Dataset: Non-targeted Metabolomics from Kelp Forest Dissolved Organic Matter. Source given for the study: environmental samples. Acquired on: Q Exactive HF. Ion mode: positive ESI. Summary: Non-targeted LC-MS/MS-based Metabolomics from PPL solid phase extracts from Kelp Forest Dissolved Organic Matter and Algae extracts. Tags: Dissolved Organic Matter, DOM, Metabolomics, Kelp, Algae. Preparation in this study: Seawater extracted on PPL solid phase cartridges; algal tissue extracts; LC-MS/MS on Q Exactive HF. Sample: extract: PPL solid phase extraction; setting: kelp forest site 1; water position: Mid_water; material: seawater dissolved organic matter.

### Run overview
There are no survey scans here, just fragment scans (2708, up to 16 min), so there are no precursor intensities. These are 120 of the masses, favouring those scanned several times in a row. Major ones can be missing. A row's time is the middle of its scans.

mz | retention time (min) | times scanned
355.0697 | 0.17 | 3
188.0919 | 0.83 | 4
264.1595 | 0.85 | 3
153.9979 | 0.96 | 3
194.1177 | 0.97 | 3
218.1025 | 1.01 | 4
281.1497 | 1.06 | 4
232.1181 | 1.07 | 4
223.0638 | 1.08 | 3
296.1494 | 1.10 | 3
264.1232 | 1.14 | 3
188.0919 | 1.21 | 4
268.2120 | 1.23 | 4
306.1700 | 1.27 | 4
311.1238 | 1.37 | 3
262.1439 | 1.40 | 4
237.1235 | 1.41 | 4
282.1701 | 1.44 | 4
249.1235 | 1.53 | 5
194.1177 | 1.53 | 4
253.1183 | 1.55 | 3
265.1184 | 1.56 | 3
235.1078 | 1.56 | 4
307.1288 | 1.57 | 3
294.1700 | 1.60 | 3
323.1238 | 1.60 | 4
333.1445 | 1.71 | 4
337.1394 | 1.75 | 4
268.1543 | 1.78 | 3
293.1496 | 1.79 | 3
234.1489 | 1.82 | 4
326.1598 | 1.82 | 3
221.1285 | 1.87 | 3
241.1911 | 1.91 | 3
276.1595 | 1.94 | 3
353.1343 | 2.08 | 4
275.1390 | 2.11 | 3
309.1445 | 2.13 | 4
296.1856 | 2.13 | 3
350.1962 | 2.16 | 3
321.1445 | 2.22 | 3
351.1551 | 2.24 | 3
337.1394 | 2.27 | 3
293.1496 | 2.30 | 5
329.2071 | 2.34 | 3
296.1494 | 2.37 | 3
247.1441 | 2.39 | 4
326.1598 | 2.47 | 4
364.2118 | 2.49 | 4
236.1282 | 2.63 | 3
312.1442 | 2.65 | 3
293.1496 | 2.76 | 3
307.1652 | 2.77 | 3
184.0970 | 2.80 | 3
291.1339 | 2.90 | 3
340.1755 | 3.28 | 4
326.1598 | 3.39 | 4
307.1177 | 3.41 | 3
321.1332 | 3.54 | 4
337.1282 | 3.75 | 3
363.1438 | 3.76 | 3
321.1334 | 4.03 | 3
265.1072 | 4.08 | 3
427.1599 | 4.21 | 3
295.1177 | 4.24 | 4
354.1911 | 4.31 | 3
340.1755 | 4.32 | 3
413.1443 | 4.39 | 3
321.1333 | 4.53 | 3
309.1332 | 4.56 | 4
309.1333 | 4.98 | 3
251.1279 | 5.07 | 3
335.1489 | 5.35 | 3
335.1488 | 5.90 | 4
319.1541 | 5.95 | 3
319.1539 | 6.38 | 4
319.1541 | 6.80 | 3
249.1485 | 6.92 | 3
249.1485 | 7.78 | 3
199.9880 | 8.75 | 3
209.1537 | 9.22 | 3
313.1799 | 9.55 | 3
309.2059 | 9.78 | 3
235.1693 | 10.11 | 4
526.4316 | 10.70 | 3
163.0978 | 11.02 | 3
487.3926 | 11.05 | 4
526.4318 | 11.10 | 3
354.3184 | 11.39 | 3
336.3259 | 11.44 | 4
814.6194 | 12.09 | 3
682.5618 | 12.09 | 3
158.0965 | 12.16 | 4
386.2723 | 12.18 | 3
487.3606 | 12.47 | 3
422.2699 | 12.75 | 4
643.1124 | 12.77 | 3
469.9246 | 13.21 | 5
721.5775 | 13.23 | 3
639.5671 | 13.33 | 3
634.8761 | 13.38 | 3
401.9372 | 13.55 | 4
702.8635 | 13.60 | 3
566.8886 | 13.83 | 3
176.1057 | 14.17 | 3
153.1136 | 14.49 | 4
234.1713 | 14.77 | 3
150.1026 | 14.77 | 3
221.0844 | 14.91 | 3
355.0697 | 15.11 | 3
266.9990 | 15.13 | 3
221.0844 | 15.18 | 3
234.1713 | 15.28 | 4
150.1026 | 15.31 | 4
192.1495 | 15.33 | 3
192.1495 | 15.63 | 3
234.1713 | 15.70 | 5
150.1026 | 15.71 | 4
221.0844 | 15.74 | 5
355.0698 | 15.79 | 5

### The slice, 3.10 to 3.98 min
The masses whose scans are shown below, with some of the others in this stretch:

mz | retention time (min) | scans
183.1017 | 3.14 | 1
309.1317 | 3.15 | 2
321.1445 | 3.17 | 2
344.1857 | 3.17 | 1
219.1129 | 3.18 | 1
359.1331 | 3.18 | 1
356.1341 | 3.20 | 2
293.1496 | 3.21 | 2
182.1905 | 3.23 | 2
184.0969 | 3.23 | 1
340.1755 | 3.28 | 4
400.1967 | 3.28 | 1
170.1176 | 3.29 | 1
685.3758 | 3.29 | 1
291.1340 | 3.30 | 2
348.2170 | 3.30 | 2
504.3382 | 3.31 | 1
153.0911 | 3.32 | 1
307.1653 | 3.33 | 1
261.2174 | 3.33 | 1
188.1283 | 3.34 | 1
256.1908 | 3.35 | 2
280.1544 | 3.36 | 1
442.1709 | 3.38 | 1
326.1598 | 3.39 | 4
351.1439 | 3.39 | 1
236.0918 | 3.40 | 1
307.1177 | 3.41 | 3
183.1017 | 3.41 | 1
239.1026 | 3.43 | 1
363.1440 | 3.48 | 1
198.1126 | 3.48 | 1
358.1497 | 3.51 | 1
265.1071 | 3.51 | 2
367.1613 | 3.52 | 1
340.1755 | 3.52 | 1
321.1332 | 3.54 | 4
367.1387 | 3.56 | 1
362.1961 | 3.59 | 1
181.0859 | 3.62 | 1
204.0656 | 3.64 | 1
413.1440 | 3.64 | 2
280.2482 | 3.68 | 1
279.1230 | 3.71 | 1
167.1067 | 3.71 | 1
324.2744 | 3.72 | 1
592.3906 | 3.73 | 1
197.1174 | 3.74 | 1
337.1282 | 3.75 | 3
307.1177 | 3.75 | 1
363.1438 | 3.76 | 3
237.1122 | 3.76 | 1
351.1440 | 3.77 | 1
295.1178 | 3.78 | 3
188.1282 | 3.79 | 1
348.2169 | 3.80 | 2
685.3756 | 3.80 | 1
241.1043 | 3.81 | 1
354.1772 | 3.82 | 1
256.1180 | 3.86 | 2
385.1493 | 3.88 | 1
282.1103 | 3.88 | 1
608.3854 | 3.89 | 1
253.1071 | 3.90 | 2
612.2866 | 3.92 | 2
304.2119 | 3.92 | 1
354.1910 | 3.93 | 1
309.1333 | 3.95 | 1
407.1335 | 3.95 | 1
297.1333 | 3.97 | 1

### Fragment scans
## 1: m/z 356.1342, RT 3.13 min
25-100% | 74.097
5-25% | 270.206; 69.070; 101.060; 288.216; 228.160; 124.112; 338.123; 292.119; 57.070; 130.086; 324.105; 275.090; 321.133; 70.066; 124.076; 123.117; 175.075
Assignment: Ion formula probably C16H22NO8+. (p = 0.85).
Peak assignments:
  57.070 C4H9+
  69.070 C5H9+
  70.066 C4H8N+
  74.097 C4H12N+
  101.060 C5H9O2+
  123.117 C9H15+
  124.076 C7H10NO+
  124.112 C8H14N+
  130.086 C6H12NO2+
  175.075 C11H11O2+
  292.119 C15H18NO5+ loss of CH2O2 + H2O

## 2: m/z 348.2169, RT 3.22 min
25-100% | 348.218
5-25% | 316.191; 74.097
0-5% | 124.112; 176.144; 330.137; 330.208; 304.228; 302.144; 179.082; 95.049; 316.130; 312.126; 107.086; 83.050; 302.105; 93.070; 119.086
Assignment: Likely formula C20H29NO4 ([M+H]+, ion C20H30NO4+). (p = 0.83).
Peak assignments:
  74.097 C4H12N+
  83.050 C5H7O+
  93.070 C7H9+
  95.049 C6H7O+
  107.086 C8H11+
  119.086 C9H11+
  124.112 C8H14N+
  176.144 C12H18N+
  304.228 C19H30NO2+ loss of CO2
  316.191 C19H26NO3+ loss of CH4O
  330.208 C20H28NO3+ loss of H2O
  348.218 C20H30NO4+ precursor

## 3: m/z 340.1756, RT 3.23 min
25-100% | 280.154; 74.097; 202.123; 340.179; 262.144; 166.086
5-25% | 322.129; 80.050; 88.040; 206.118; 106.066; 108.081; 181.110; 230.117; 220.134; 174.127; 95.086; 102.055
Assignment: Likely formula C17H25NO6 ([M+H]+, ion C17H26NO6+). (p = 0.89). Class: Carboxylic acids and derivatives.
Peak assignments:
  74.097 C4H12N+
  80.050 C5H6N+
  88.040 C3H6NO2+
  95.086 C7H11+
  102.055 C4H8NO2+
  106.066 C7H8N+
  108.081 C7H10N+
  166.086 C9H12NO2+
  174.127 C12H16N+
  181.110 C10H15NO2+•
  202.123 C13H16NO+
  206.118 C12H16NO2+
  220.134 C13H18NO2+
  262.144 C15H20NO3+ loss of C2H6O3
  280.154 C15H22NO4+ loss of C2H4O2
  340.179 C17H26NO6+ precursor

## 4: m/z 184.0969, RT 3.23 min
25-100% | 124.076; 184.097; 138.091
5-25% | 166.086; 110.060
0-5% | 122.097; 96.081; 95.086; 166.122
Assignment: Composition C9H14NO3+; not identified further. (p = 1.00).
Peak assignments:
  110.060 C6H8NO+ loss of C3H6O2
  124.076 C7H10NO+ loss of C2H4O2
  138.091 C8H12NO+ loss of CH2O2
  166.086 C9H12NO2+ loss of H2O
  184.097 C9H14NO3+ precursor

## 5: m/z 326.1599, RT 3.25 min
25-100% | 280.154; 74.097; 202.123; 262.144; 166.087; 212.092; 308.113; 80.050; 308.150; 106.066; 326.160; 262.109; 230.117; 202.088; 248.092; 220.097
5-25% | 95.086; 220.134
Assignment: Likely formula C16H23NO6 ([M+H]+, ion C16H24NO6+). (p = 0.97). Class: Carboxylic acids and derivatives.
Peak assignments:
  74.097 C4H12N+
  80.050 C5H6N+
  95.086 C7H11+
  106.066 C7H8N+
  166.087 C9H12NO2+
  202.123 C13H16NO+
  212.092 C10H14NO4+
  220.097 C12H14NO3+
  220.134 C13H18NO2+
  230.117 C14H16NO2+
  248.092 C13H14NO4+
  262.109 C14H16NO4+
  262.144 C15H20NO3+ loss of CH2O2 + H2O
  280.154 C15H22NO4+ loss of CH2O2
  308.150 C16H22NO5+ loss of H2O
  326.160 C16H24NO6+ precursor

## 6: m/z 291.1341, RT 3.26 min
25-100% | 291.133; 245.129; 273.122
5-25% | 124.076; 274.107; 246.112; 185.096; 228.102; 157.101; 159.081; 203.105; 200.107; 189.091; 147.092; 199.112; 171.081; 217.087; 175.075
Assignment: Composition C15H19N2O4+; not identified further. (p = 0.99).
Peak assignments:
  124.076 C7H10NO+
  147.092 C9H11N2+
  157.101 C12H13+
  159.081 C11H11O+
  171.081 C12H11O+
  175.075 C11H11O2+
  185.096 C13H13O+
  189.091 C12H13O2+
  199.112 C14H15O+ loss of CH4N2O3
  200.107 C13H14NO+ loss of C2H5NO3
  217.087 C13H13O3+ loss of C2H6N2O
  228.102 C14H14NO2+ loss of CH5NO2
  245.129 C14H17N2O2+ loss of CH2O2
  246.112 C14H16NO3+ loss of CH3NO
  274.107 C15H16NO4+ loss of NH3
  291.133 C15H19N2O4+ precursor

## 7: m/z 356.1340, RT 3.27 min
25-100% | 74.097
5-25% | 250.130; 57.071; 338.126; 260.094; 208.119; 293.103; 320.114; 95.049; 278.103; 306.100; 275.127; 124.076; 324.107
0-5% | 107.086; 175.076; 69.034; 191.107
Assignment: Ion formula probably C16H22NO8+. (p = 0.57).
Peak assignments:
  57.071 C4H9+
  69.034 C4H5O+
  74.097 C4H12N+
  95.049 C6H7O+
  107.086 C8H11+
  124.076 C7H10NO+
  175.076 C11H11O2+
  191.107 C12H15O2+
  208.119 C8H18NO5+
  278.103 C14H16NO5+ loss of C2H6O3
  293.103 C15H17O6+ loss of CH5NO2
  320.114 C16H18NO6+ loss of 2 H2O

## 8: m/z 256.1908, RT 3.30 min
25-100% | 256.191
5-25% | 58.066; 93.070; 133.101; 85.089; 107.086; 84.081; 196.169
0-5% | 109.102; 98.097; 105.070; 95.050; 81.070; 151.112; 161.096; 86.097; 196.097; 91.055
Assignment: Composition C14H26NO3+; not identified further. (p = 0.99).
Peak assignments:
  58.066 C3H8N+
  81.070 C6H9+
  84.081 C5H10N+
  86.097 C5H12N+
  91.055 C7H7+
  93.070 C7H9+
  95.050 C6H7O+
  98.097 C6H12N+
  105.070 C8H9+
  107.086 C8H11+
  109.102 C8H13+
  133.101 C10H13+
  151.112 C10H15O+
  161.096 C11H13O+
  196.169 C12H22NO+ loss of C2H4O2
  256.191 C14H26NO3+ precursor

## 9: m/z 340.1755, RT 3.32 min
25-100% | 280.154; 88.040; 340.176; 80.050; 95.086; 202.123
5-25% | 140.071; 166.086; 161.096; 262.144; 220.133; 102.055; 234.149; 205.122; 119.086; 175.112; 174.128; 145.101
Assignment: Likely formula C17H25NO6 ([M+H]+, ion C17H26NO6+). (p = 0.90). Class: Carboxylic acids and derivatives.
Peak assignments:
  80.050 C5H6N+
  88.040 C3H6NO2+
  95.086 C7H11+
  102.055 C4H8NO2+
  119.086 C9H11+
  140.071 C7H10NO2+
  145.101 C11H13+
  161.096 C11H13O+
  166.086 C9H12NO2+
  174.128 C12H16N+
  175.112 C12H15O+
  202.123 C13H16NO+
  205.122 C13H17O2+
  220.133 C13H18NO2+
  234.149 C14H20NO2+
  262.144 C15H20NO3+ loss of C2H6O3
  280.154 C15H22NO4+ loss of C2H4O2
  340.176 C17H26NO6+ precursor

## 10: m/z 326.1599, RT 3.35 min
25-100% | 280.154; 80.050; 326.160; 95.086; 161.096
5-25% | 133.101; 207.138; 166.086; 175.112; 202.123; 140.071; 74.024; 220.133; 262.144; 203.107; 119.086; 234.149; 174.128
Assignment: Level 3: related to the [M+H]+ ion of 3-Pyrrolidineacetic acid, 2-carboxy-4-[(1Z,3E,5R)-5-carboxy-1-methyl-1,3-hexadien-1-yl]-, (2S,3S,4S)-, CC(=CC=CC(C)C(=O)O)C1CNC(C(=O)O)C1CC(=O)O, with +CH2 (+14.0157 Da). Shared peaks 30, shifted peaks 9. Formula C16H23NO6, [M+H]+. Probably one more CH2 (methylated form or homolog); the site is not known. The link is tentative.
Peak assignments:
  80.050 C5H6N+
  95.086 C7H11+
  119.086 C9H11+
  133.101 C10H13+
  140.071 C7H10NO2+
  161.096 C11H13O+
  166.086 C9H12NO2+
  174.128 C12H16N+
  175.112 C12H15O+
  202.123 C13H16NO+
  203.107 C13H15O2+
  207.138 C13H19O2+
  220.133 C13H18NO2+
  234.149 C14H20NO2+ loss of C2H4O4
  262.144 C15H20NO3+ loss of CH2O2 + H2O
  280.154 C15H22NO4+ loss of CH2O2
  326.160 C16H24NO6+ precursor

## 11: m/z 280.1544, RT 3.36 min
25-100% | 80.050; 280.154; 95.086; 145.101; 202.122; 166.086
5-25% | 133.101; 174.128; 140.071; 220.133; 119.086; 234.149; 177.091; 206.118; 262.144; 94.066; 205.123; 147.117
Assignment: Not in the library, but it fragments like 3-Pyrrolidineacetic acid, 2-carboxy-4-[(1Z,3E,5R)-5-carboxy-1-methyl-1,3-hexadien-1-yl]-, (2S,3S,4S)- (CC(=CC=CC(C)C(=O)O)C1CNC(C(=O)O)C1CC(=O)O) offset by -31.9898 = -O2. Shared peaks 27, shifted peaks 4. That gives C15H21NO4 ([M+H]+). The link is tentative.
Peak assignments:
  80.050 C5H6N+
  94.066 C6H8N+
  95.086 C7H11+
  119.086 C9H11+
  133.101 C10H13+
  145.101 C11H13+
  147.117 C11H15+
  166.086 C9H12NO2+
  174.128 C12H16N+
  202.122 C13H16NO+ loss of C2H6O3
  220.133 C13H18NO2+ loss of C2H4O2
  234.149 C14H20NO2+ loss of CH2O2
  262.144 C15H20NO3+ loss of H2O
  280.154 C15H22NO4+ precursor

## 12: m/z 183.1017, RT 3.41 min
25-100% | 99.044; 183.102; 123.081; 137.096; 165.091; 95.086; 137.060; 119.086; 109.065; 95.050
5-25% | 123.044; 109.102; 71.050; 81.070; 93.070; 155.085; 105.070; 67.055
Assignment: Composition C10H15O3+; not identified further. (p = 0.97).
Peak assignments:
  67.055 C5H7+
  71.050 C4H7O+
  81.070 C6H9+
  93.070 C7H9+ loss of C3H6O3
  95.050 C6H7O+ loss of C4H8O2
  95.086 C7H11+ loss of C3H4O3
  99.044 C5H7O2+ loss of C5H8O
  105.070 C8H9+ loss of C2H6O3
  109.065 C7H9O+ loss of C3H6O2
  109.102 C8H13+ loss of C2H2O3
  119.086 C9H11+ loss of CH2O2 + H2O
  123.044 C7H7O2+ loss of C3H8O
  123.081 C8H11O+ loss of C2H4O2
  137.060 C8H9O2+ loss of C2H6O
  137.096 C9H13O+ loss of CH2O2
  165.091 C10H13O2+ loss of H2O
  183.102 C10H15O3+ precursor

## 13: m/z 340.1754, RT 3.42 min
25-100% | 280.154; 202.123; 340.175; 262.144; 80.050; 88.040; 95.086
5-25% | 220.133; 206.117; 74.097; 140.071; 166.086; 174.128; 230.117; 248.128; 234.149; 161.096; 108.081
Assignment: Likely formula C17H25NO6 ([M+H]+, ion C17H26NO6+). (p = 0.92). Class: Carboxylic acids and derivatives.
Peak assignments:
  74.097 C4H12N+
  80.050 C5H6N+
  88.040 C3H6NO2+
  95.086 C7H11+
  108.081 C7H10N+
  140.071 C7H10NO2+
  161.096 C11H13O+
  166.086 C9H12NO2+
  174.128 C12H16N+
  202.123 C13H16NO+
  206.117 C12H16NO2+
  220.133 C13H18NO2+
  230.117 C14H16NO2+
  234.149 C14H20NO2+
  248.128 C14H18NO3+ loss of C3H8O3
  262.144 C15H20NO3+ loss of C2H6O3
  280.154 C15H22NO4+ loss of C2H4O2
  340.175 C17H26NO6+ precursor

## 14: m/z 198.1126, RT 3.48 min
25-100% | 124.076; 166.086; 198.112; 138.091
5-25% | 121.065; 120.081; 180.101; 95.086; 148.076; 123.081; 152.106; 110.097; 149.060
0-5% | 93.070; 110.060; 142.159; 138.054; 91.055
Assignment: Composition C10H16NO3+; not identified further. (p = 1.00).
Peak assignments:
  93.070 C7H9+
  95.086 C7H11+
  110.060 C6H8NO+ loss of C4H8O2
  110.097 C7H12N+ loss of C3H4O3
  120.081 C8H10N+ loss of C2H6O3
  121.065 C8H9O+ loss of C2H7NO2
  123.081 C8H11O+ loss of C2H5NO2
  124.076 C7H10NO+ loss of C3H6O2
  138.091 C8H12NO+ loss of C2H4O2
  148.076 C9H10NO+
  149.060 C9H9O2+
  152.106 C9H14NO+ loss of CH2O2
  166.086 C9H12NO2+ loss of CH4O
  198.112 C10H16NO3+ precursor

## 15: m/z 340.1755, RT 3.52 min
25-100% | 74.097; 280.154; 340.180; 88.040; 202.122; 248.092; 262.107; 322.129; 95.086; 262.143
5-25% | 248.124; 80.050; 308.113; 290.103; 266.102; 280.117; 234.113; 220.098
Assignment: Composition C17H26NO6+; not identified further. (p = 0.99).
Peak assignments:
  74.097 C4H12N+
  80.050 C5H6N+
  88.040 C3H6NO2+
  95.086 C7H11+
  202.122 C13H16NO+
  220.098 C12H14NO3+
  234.113 C13H16NO3+
  262.107 C14H16NO4+
  262.143 C15H20NO3+ loss of C2H6O3
  266.102 C13H16NO5+ loss of C4H10O
  280.154 C15H22NO4+ loss of C2H4O2
  340.180 C17H26NO6+ precursor

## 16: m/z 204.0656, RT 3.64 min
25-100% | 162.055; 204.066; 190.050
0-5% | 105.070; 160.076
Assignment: Likely formula C11H9NO3 ([M+H]+, ion C11H10NO3+). (p = 0.96). Class: Quinolines and derivatives.
Peak assignments:
  162.055 C9H8NO2+ loss of C2H2O
  190.050 C10H8NO3+ loss of CH2
  204.066 C11H10NO3+ precursor

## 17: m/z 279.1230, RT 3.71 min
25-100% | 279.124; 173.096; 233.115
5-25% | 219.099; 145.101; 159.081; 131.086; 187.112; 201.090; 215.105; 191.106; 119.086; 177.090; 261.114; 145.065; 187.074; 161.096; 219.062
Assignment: Composition C15H19O5+; not identified further. (p = 1.00).
Peak assignments:
  119.086 C9H11+
  131.086 C10H11+
  145.065 C10H9O+
  145.101 C11H13+
  159.081 C11H11O+
  161.096 C11H13O+
  173.096 C12H13O+
  187.112 C13H15O+ loss of C2H4O4
  191.106 C12H15O2+ loss of C3H4O3
  279.124 C15H19O5+ precursor

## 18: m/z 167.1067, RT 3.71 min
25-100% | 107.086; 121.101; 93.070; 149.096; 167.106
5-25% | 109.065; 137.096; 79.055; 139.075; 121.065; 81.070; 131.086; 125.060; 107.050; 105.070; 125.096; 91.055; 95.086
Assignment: Composition C10H15O2+; not identified further. (p = 1.00).
Peak assignments:
  79.055 C6H7+ loss of C4H8O2
  81.070 C6H9+ loss of C4H6O2
  91.055 C7H7+ loss of C3H8O2
  93.070 C7H9+ loss of C3H6O2
  95.086 C7H11+ loss of C3H4O2
  105.070 C8H9+ loss of C2H6O2
  107.050 C7H7O+ loss of C3H8O
  107.086 C8H11+ loss of C2H4O2
  109.065 C7H9O+ loss of C3H6O
  121.065 C8H9O+ loss of C2H6O
  121.101 C9H13+ loss of CH2O2
  125.060 C7H9O2+ loss of C3H6
  125.096 C8H13O+ loss of C2H2O
  131.086 C10H11+ loss of 2 H2O
  137.096 C9H13O+ loss of CH2O
  139.075 C8H11O2+ loss of C2H4
  149.096 C10H13O+ loss of H2O
  167.106 C10H15O2+ precursor

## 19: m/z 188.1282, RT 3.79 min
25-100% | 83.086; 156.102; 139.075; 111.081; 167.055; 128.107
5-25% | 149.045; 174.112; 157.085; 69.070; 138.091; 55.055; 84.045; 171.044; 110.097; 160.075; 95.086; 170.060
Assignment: Likely formula C9H17NO3 ([M+H]+, ion C9H18NO3+). (p = 0.90). Class: Fatty Acyls.
Peak assignments:
  55.055 C4H7+
  69.070 C5H9+
  83.086 C6H11+
  84.045 C4H6NO+
  95.086 C7H11+ loss of C2H7NO3
  110.097 C7H12N+ loss of C2H6O3
  111.081 C7H11O+ loss of C2H7NO2
  128.107 C7H14NO+ loss of C2H4O2
  138.091 C8H12NO+
  139.075 C8H11O2+
  156.102 C8H14NO2+ loss of CH4O
  157.085 C8H13O3+ loss of CH5N
  174.112 C8H16NO3+ loss of CH2
Possible structures for C9H17NO3 [M+H]+ (probability):
  35% methyl 8-amino-8-oxooctanoate, COC(=O)CCCCCCC(N)=O
  4% 9-amino-9-oxononanoic acid, NC(=O)CCCCCCCC(=O)O
  61% none of these

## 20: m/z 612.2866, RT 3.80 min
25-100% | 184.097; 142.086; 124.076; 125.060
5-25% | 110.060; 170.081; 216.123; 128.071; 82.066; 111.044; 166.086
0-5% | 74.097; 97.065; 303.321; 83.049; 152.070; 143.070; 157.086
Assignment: Ion formula probably C26H46NO15+. This scan alone may not settle the call. (p = 0.76).
Peak assignments:
  74.097 C4H12N+
  82.066 C5H8N+
  110.060 C6H8NO+
  111.044 C6H7O2+
  124.076 C7H10NO+
  125.060 C7H9O2+
  128.071 C6H10NO2+
  142.086 C7H12NO2+
  166.086 C9H12NO2+
  170.081 C8H12NO3+
  184.097 C9H14NO3+
  216.123 C10H18NO4+

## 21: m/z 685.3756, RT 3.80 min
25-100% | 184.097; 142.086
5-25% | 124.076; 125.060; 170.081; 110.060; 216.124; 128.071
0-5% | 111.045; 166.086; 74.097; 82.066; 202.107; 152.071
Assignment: Fragments with one fitting formula: 170.081 C8H12NO3+, 142.086 C7H12NO2+, 128.071 C6H10NO2+, 125.060 C7H9O2+, 124.076 C7H10NO+, 110.060 C6H8NO+. Formula: undetermined. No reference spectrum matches.

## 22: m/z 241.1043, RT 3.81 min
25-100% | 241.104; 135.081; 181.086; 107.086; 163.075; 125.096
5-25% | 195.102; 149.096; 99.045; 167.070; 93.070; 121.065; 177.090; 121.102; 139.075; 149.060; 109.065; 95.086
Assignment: Likely formula C10H18O5 ([M+Na]+, ion C10H18NaO5+). This ion alone may not settle the call. (p = 0.83).
Peak assignments:
  93.070 C7H9+
  95.086 C7H11+
  99.045 C5H7O2+
  107.086 C8H11+
  109.065 C7H9O+
  121.065 C8H9O+
  121.102 C9H13+
  125.096 C8H13O+
  135.081 C9H11O+
  139.075 C8H11O2+
  149.060 C9H9O2+
  149.096 C10H13O+
  163.075 C10H11O2+
  167.070 C9H11O3+
  181.086 C10H13O3+
  241.104 C10H18NaO5+ precursor

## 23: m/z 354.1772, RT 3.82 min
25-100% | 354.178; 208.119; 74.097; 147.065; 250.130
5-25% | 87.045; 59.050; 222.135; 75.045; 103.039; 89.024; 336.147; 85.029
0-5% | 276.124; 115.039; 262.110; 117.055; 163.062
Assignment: Ion formula probably C15H24N5O5+. (p = 0.53).
Peak assignments:
  59.050 C3H7O+
  74.097 C4H12N+
  75.045 C3H7O2+
  85.029 C4H5O2+
  87.045 C4H7O2+
  89.024 C3H5O3+
  103.039 C4H7O3+
  115.039 C5H7O3+
  117.055 C5H9O3+
  147.065 C6H11O4+
  163.062 C7H7N4O+
  208.119 C9H14N5O+
  222.135 C10H16N5O+
  250.130 C11H16N5O2+
  354.178 C15H24N5O5+ precursor

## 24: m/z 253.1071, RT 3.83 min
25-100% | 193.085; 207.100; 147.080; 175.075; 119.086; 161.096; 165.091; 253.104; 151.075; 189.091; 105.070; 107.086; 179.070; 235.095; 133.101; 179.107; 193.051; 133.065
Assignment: Composition C13H17O5+; not identified further. (p = 1.00).
Peak assignments:
  105.070 C8H9+
  107.086 C8H11+
  119.086 C9H11+
  133.065 C9H9O+
  133.101 C10H13+
  147.080 C10H11O+
  151.075 C9H11O2+
  161.096 C11H13O+ loss of C2H4O4
  165.091 C10H13O2+ loss of C3H4O3
  175.075 C11H11O2+ loss of C2H6O3
  179.070 C10H11O3+ loss of C3H6O2
  179.107 C11H15O2+ loss of C2H2O3
  189.091 C12H13O2+ loss of CH2O2 + H2O
  193.051 C10H9O4+ loss of C3H8O

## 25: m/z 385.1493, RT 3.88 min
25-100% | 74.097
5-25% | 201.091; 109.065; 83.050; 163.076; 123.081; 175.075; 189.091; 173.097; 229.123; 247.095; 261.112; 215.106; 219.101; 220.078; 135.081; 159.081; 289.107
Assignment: Ion formula probably C18H25O9+. (p = 0.57).
Peak assignments:
  83.050 C5H7O+
  109.065 C7H9O+
  123.081 C8H11O+
  135.081 C9H11O+
  159.081 C11H11O+
  163.076 C10H11O2+
  173.097 C12H13O+
  175.075 C11H11O2+
  189.091 C12H13O2+
  201.091 C13H13O2+
  215.106 C14H15O2+
  219.101 C13H15O3+
  229.123 C15H17O2+
  261.112 C15H17O4+
  289.107 C16H17O5+

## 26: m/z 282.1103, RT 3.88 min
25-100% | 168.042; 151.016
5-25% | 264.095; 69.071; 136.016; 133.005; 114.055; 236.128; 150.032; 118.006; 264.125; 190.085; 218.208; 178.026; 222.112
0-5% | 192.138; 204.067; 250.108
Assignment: Likely calcium adduct ion: CaC8H22N2O6+. (p = 0.60)

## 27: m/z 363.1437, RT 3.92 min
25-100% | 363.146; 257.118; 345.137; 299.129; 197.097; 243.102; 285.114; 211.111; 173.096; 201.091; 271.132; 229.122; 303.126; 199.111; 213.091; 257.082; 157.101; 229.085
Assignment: Likely formula C19H22O7 ([M+H]+, ion C19H23O7+). (p = 0.90).
Peak assignments:
  157.101 C12H13+
  173.096 C12H13O+
  197.097 C14H13O+
  199.111 C14H15O+
  201.091 C13H13O2+
  213.091 C14H13O2+
  229.122 C15H17O2+
  243.102 C15H15O3+
  257.082 C15H13O4+
  257.118 C16H17O3+
  285.114 C17H17O4+ loss of C2H6O3
  299.129 C18H19O4+ loss of CH2O2 + H2O
  363.146 C19H23O7+ precursor
Possible structures for C19H22O7 [M+H]+ (probability):
  12% Nagilactone C, CC(C)c1oc(=O)cc2c1C(O)C1OC(=O)C3(C)C(O)C4OC4C2(C)C13
  88% none of these

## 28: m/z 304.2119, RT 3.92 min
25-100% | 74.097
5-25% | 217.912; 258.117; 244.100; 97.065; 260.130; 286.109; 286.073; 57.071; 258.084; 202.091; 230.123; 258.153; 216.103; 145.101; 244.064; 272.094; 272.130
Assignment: Ion formula probably C15H30NO5+. (p = 0.59).
Peak assignments:
  57.071 C4H9+
  74.097 C4H12N+
  97.065 C6H9O+
  145.101 C11H13+

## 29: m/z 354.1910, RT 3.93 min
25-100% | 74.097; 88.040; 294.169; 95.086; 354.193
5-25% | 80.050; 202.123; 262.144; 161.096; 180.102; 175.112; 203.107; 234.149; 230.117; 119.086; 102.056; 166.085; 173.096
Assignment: Likely formula C18H27NO6 ([M+H]+, ion C18H28NO6+). (p = 0.86). Class: Carboxylic acids and derivatives.
Peak assignments:
  74.097 C4H12N+
  80.050 C5H6N+
  88.040 C3H6NO2+
  95.086 C7H11+
  102.056 C4H8NO2+
  119.086 C9H11+
  161.096 C11H13O+
  173.096 C12H13O+
  175.112 C12H15O+
  180.102 C10H14NO2+
  202.123 C13H16NO+
  203.107 C13H15O2+
  234.149 C14H20NO2+
  262.144 C15H20NO3+ loss of C3H8O3
  354.193 C18H28NO6+ precursor

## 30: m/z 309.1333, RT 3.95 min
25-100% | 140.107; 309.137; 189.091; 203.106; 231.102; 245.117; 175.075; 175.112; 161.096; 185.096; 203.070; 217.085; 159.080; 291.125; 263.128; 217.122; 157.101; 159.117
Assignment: Neutral losses: CH2O2 to 263.128, CH2O2 + H2O to 245.117. Fragments with one fitting formula: 161.096 C11H13O+, 157.101 C12H13+, 140.107 C8H14NO+. Formula: undetermined. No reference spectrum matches.

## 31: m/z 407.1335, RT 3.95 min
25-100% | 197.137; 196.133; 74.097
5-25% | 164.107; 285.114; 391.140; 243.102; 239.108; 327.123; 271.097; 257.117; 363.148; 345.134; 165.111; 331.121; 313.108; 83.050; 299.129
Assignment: Fragments with one fitting formula: 164.107 C10H14NO+, 83.050 C5H7O+, 74.097 C4H12N+. Formula: undetermined. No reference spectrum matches.

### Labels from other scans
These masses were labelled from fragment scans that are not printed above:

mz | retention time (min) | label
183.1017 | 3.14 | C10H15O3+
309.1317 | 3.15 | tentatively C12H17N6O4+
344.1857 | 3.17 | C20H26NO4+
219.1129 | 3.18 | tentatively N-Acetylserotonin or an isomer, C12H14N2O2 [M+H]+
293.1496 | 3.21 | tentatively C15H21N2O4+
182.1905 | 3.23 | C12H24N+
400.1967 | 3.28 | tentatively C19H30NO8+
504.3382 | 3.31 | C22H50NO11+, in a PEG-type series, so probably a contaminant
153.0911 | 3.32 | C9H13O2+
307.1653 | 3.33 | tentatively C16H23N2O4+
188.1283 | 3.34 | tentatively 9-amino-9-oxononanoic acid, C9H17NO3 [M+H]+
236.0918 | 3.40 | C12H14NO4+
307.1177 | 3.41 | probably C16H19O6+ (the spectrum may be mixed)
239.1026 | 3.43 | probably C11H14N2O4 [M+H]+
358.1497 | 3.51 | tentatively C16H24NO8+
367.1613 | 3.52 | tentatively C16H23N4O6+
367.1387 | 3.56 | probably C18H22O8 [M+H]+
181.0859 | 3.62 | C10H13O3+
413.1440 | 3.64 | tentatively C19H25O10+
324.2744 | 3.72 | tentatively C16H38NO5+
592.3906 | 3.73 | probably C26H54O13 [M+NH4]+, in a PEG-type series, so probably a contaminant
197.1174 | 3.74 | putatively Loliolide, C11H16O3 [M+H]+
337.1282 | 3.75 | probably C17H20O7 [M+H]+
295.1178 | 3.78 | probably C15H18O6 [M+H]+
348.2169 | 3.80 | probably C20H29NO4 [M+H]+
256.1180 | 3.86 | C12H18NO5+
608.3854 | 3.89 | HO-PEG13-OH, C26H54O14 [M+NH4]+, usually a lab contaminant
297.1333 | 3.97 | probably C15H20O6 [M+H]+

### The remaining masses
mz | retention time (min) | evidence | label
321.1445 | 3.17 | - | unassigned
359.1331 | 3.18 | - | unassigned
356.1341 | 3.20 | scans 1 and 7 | tentatively C16H22NO8+
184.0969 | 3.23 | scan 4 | C9H14NO3+
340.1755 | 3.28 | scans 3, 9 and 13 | probably C17H25NO6 [M+H]+
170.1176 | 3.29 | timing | probably [M+H-H2O]+ of the molecule that gives 188.1283 (tentatively 9-amino-9-oxononanoic acid)
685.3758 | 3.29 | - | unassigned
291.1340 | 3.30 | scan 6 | C15H19N2O4+
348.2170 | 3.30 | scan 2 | probably C20H29NO4 [M+H]+
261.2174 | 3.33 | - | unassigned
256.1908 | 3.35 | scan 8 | C14H26NO3+
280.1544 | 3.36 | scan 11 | probably C15H21NO4 [M+H]+
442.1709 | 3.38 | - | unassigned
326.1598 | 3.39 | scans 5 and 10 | probably C16H23NO6 [M+H]+
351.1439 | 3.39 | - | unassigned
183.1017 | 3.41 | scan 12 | C10H15O3+
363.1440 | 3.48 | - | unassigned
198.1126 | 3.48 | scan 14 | C10H16NO3+
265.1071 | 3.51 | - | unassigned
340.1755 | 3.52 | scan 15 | C17H26NO6+
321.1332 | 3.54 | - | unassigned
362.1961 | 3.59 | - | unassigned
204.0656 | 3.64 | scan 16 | probably C11H9NO3 [M+H]+
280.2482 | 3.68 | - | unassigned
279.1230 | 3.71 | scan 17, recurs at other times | C15H19O5+ (perhaps background, or a peak's tail)
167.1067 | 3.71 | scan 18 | C10H15O2+
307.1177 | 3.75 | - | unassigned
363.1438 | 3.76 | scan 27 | probably C19H22O7 [M+H]+
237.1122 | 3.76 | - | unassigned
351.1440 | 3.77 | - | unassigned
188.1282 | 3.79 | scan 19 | probably C9H17NO3 [M+H]+
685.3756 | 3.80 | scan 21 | unassigned
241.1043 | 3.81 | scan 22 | probably C10H18O5 [M+Na]+
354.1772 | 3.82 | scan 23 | tentatively C15H24N5O5+
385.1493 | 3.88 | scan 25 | tentatively C18H25O9+
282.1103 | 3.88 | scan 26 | probably a calcium adduct ion
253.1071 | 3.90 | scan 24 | C13H17O5+
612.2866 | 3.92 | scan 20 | tentatively C26H46NO15+
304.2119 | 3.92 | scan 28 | tentatively C15H30NO5+
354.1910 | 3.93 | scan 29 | probably C18H27NO6 [M+H]+
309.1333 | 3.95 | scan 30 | unassigned
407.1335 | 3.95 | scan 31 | unassigned

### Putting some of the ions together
- At 3.34 min, 2 masses probably come from one molecule, tentatively 9-amino-9-oxononanoic acid (C9H17NO3): 188.1283 [M+H]+ and 170.1176 [M+H-H2O]+.